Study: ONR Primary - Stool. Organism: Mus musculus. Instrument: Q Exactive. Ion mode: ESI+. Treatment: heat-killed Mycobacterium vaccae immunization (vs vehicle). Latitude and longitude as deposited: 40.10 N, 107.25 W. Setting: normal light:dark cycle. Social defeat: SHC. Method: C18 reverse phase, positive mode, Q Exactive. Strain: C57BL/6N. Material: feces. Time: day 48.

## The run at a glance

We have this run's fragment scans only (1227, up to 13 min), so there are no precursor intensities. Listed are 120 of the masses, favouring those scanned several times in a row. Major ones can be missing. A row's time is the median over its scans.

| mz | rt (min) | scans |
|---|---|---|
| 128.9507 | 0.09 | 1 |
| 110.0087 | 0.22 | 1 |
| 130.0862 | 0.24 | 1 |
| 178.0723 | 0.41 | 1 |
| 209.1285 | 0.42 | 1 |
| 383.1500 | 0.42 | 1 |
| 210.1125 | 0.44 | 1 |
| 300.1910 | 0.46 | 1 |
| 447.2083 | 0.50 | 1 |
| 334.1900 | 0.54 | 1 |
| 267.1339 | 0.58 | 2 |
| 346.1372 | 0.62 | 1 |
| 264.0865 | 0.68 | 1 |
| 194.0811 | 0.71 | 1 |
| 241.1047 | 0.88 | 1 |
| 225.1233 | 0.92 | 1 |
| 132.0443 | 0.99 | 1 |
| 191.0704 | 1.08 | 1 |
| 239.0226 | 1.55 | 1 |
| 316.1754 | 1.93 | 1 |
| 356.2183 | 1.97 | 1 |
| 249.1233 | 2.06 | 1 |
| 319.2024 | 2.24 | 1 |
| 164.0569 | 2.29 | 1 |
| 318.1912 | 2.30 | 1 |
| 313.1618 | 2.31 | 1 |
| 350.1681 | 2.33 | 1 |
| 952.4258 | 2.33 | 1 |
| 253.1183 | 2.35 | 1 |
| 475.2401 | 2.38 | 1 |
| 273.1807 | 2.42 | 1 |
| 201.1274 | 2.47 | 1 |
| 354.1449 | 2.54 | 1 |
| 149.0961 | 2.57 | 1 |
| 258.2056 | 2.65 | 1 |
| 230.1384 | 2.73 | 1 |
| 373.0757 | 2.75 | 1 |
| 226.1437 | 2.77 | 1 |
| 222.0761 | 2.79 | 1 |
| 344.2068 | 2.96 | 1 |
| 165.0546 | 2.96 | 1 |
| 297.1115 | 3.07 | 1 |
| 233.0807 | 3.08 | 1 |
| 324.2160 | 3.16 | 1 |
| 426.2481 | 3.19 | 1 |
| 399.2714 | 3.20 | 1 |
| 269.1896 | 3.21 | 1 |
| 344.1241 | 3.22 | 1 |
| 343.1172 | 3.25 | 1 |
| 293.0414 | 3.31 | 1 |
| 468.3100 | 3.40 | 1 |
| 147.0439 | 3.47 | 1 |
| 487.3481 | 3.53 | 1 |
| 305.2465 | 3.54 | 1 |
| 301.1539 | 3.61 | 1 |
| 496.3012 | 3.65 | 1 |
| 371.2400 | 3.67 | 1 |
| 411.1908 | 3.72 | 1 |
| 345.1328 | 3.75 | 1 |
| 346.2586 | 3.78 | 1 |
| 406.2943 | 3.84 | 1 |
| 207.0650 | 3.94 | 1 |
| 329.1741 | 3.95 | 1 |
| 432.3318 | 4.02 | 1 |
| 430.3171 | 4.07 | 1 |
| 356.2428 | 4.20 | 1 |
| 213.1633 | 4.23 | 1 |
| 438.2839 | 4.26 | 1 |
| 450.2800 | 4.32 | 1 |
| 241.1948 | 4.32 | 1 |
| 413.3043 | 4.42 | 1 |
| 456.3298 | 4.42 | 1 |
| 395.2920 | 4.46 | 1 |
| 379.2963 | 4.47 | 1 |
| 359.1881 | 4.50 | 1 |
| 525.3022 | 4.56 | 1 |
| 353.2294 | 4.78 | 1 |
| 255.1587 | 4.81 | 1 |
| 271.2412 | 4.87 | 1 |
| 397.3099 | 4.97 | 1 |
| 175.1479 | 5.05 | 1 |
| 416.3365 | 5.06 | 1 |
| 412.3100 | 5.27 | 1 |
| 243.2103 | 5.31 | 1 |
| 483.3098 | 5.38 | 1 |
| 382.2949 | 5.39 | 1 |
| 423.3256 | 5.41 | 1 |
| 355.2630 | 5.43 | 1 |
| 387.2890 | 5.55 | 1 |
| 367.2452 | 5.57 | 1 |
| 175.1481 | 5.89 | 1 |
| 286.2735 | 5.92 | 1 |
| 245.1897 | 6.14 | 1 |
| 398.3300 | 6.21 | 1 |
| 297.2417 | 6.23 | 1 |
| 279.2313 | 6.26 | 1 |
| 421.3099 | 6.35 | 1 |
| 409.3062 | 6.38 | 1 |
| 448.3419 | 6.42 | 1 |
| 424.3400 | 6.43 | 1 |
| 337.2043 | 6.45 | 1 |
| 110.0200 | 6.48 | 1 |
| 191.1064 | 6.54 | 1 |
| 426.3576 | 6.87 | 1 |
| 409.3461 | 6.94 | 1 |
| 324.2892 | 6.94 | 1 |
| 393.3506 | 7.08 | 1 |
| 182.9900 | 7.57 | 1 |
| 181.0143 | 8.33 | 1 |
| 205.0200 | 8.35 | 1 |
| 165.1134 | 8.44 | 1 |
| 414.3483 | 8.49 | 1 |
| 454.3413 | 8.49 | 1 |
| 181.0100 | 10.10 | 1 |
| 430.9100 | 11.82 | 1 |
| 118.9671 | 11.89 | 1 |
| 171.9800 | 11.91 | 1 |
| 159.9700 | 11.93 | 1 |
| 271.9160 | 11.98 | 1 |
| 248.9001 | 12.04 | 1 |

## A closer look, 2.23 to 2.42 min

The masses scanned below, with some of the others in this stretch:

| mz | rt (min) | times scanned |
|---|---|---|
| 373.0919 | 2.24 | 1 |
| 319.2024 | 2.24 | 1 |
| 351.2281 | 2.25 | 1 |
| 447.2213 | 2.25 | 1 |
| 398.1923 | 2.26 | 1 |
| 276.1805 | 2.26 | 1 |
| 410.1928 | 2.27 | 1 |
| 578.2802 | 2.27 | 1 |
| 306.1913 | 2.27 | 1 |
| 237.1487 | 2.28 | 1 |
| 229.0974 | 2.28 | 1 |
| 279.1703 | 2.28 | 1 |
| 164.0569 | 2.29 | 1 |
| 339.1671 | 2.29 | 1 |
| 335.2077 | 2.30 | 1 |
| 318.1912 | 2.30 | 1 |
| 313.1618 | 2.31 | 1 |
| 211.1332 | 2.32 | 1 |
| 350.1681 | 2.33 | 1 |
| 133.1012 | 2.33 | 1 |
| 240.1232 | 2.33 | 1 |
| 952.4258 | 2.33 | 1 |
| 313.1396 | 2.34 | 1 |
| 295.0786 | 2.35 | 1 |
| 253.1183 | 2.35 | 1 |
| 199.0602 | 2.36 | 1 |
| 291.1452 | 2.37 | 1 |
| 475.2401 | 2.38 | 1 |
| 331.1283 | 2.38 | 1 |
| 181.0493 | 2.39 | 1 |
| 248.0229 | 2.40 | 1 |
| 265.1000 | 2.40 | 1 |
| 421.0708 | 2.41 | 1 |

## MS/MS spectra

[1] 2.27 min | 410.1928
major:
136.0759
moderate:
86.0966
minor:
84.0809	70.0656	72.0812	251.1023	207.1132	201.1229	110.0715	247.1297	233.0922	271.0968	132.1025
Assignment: Precursor loses C8H13NO5 to 207.1132. Tentatively Tyr-Ile-Asp, CCC(C)C(NC(=O)C(N)Cc1ccc(O)cc1)C(=O)NC(CC(=O)O)C(=O)O or a related isomer (C19H27N3O7, [M+H]+).

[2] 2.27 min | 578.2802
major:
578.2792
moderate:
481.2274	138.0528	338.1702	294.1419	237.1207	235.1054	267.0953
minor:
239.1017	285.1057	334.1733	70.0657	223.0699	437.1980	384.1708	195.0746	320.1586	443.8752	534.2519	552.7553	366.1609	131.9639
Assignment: Likely formula C25H41N5O9 ([M+Na]+, ion C25H41N5NaO9+).

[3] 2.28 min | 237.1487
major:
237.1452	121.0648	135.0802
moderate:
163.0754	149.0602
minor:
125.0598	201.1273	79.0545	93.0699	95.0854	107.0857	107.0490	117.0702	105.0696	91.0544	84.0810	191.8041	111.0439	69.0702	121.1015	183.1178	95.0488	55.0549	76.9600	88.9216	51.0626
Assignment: Precursor loses 2 H2O to 201.1273. Low-mass fragments fit 125.0598 C7H9O2+, 121.0648 C8H9O+, 95.0854 C7H11+, 93.0699 C7H9+, 79.0545 C6H7+. Ranked ion formulas (unconfirmed): C14H21O3+, score 0.59. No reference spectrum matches. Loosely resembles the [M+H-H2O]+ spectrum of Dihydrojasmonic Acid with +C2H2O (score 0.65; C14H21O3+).

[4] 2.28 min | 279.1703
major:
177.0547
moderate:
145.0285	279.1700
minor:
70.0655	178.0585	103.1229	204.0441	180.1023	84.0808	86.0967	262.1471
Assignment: Tentatively Feruloylcadaverine, COc1cc(C=CC(=O)NCCCCCN)ccc1O (C15H22N2O3, [M+H]+).
Structure candidates for C15H22N2O3 [M+H]+, most likely first: Feruloylcadaverine, COc1cc(C=CC(=O)NCCCCCN)ccc1O (0.67); not listed (0.33)

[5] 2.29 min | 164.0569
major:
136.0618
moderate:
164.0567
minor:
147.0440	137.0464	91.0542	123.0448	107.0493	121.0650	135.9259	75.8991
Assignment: Likely formula C6H5N5O ([M+H]+, ion C6H6N5O+).
Structure candidates for C6H5N5O [M+H]+, most likely first: N(2)-methylguanine, CNC1=NC(=O)C2=NC=NC2=N1 (0.10); O=CNc1cnn2cnnc2c1 (in silico) (0.06); not listed (0.84)

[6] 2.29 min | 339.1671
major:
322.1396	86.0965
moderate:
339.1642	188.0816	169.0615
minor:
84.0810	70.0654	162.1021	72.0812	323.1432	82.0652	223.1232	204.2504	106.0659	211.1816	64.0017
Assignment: Ion formula probably C15H23N4O5+. This scan alone may not settle the call.
Structure candidates for C15H22N4O5 [M+H]+, most likely first: Cc1cc2nc(NC(N)=O)n(CC(O)C(O)C(O)CO)c2cc1C (in silico) (0.10); not listed (0.90)

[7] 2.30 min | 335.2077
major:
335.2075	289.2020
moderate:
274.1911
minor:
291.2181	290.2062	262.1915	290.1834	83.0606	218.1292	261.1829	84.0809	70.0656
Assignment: Precursor loses CH2O2 to 289.2020. Ranked ion formulas (unconfirmed): C17H27N4O3+, score 0.87. The first would be C17H26N4O3 as [M+H]+. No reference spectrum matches.

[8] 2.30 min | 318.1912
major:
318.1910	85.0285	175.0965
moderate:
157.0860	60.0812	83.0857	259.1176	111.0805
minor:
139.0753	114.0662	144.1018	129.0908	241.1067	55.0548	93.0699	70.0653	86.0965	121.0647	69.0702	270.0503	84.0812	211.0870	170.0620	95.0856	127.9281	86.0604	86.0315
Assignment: Precursor loses C3H9N to 259.1176. A weak lead: CAR 8:1;O2, C15H27NO6, [M+H]+.

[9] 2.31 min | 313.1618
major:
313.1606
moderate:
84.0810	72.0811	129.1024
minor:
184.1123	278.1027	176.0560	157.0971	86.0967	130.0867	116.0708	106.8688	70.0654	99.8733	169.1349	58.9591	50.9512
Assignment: Low-mass fragments fit 157.0971 C7H13N2O2+, 129.1024 C6H13N2O+, 86.0967 C5H12N+, 84.0810 C5H10N+, 72.0811 C4H10N+. Ranked ion formulas (unconfirmed): C12H21N6O4+, score 0.08. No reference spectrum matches.

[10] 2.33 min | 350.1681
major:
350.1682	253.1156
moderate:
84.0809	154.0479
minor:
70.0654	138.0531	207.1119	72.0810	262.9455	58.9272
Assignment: Likely formula C15H25N3O5 ([M+Na]+, ion C15H25N3NaO5+). Class: Carboxylic acids and derivatives.
Structure candidates for C15H25N3O5 [M+Na]+, most likely first: CC(C)C(NC(=O)C1CC(O)CN1)C(=O)N1CCCC1C(=O)O (in silico) (0.07); CC(=O)NC(C)C(=O)NC(C(=O)N1CCCC1C(=O)O)C(C)C (in silico) (0.05); not listed (0.88)

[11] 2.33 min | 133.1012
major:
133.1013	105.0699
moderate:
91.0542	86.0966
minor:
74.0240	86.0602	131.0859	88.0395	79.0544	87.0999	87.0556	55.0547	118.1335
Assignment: Precursor loses C2H4 to 105.0699, C3H6 to 91.0542. Low-mass fragments fit 131.0859 C10H11+, 105.0699 C8H9+, 91.0542 C7H7+. No confident formula. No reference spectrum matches.

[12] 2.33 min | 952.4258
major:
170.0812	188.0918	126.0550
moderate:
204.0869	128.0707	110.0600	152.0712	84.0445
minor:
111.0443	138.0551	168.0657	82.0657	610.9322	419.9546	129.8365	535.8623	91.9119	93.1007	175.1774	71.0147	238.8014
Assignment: Low-mass fragments fit 170.0812 C8H12NO3+, 152.0712 C8H10NO2+, 128.0707 C6H10NO2+, 126.0550 C6H8NO2+, 110.0600 C6H8NO+. No confident formula. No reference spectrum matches.

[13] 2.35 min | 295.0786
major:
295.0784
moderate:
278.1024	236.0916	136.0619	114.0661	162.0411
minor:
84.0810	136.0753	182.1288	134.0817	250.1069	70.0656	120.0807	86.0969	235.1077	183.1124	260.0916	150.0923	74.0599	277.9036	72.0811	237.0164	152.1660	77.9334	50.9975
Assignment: Ion formula probably C10H19N2O4S2+. This scan alone may not settle the call.

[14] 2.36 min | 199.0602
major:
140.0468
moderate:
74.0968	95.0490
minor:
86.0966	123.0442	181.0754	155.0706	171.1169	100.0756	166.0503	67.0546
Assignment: Low-mass fragments fit 155.0706 C8H11O3+, 123.0442 C7H7O2+, 95.0490 C6H7O+. No confident formula. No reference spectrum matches.

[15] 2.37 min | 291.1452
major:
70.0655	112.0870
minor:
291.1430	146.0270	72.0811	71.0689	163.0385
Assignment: Ion formula probably C14H19N4O3+. This scan alone may not settle the call.

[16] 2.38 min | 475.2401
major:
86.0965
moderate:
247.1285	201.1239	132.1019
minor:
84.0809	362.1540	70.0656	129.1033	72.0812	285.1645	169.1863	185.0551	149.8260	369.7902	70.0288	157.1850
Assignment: Likely formula C20H34N4O9 ([M+H]+, ion C20H35N4O9+).

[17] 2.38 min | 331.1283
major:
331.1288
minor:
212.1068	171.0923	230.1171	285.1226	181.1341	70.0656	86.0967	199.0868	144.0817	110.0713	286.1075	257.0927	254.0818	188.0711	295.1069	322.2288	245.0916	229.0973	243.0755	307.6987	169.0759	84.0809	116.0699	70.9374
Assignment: C17H19N2O5+ fits the precursor's mass; [M+H]+ of C17H18N2O5. Structure not assigned.

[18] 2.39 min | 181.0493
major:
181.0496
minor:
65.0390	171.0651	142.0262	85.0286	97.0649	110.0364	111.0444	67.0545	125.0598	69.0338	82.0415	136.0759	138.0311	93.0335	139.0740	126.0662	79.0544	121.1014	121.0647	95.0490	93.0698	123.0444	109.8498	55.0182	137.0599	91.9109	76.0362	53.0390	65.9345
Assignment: Tentatively Syringic acid, COc1cc(C(=O)O)cc(OC)c1O (C9H10O5, [M+H-H2O]+).
Structure candidates for C9H10O5 [M+H-H2O]+, most likely first: Syringic acid, COc1cc(C(=O)O)cc(OC)c1O (0.54); 3-Hydroxy-4,5-dimethoxybenzoic acid, COc1cc(C(=O)O)cc(O)c1OC (0.05); not listed (0.41)

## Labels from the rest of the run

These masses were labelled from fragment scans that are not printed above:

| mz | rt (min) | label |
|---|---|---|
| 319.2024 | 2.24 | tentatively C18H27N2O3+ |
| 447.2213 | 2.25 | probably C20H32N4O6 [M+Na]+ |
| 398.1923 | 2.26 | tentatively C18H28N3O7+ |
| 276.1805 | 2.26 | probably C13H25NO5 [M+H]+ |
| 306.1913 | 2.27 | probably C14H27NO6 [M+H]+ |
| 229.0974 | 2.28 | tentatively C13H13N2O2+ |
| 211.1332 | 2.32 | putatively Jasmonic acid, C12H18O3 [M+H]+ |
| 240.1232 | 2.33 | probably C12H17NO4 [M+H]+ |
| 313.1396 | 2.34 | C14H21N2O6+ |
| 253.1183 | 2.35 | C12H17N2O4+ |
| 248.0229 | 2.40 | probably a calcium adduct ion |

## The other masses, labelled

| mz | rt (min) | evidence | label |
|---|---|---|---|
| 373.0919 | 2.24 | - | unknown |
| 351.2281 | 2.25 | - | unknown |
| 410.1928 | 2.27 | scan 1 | tentatively Tyr-Ile-Asp or an isomer, C19H27N3O7 [M+H]+ |
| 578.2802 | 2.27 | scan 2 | probably C25H41N5O9 [M+Na]+ |
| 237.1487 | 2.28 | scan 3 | unknown |
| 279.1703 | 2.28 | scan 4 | tentatively Feruloylcadaverine, C15H22N2O3 [M+H]+ |
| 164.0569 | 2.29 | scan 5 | probably C6H5N5O [M+H]+ |
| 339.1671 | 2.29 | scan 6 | tentatively C15H23N4O5+ |
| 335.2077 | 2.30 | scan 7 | unknown |
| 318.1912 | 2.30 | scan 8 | tentatively CAR 8:1;O2, C15H27NO6 [M+H]+ |
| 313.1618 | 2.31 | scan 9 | unknown |
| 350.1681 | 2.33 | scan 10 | probably C15H25N3O5 [M+Na]+ |
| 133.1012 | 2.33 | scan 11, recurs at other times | unknown (perhaps background, or a peak's tail) |
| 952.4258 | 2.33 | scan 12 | unknown |
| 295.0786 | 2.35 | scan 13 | tentatively C10H19N2O4S2+ |
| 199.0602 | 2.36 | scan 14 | unknown |
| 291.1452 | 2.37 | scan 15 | tentatively C14H19N4O3+ |
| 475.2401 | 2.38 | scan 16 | probably C20H34N4O9 [M+H]+ |
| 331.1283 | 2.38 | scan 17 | probably C17H18N2O5 [M+H]+ |
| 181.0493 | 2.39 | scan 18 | tentatively Syringic acid, C9H10O5 [M+H-H2O]+ |
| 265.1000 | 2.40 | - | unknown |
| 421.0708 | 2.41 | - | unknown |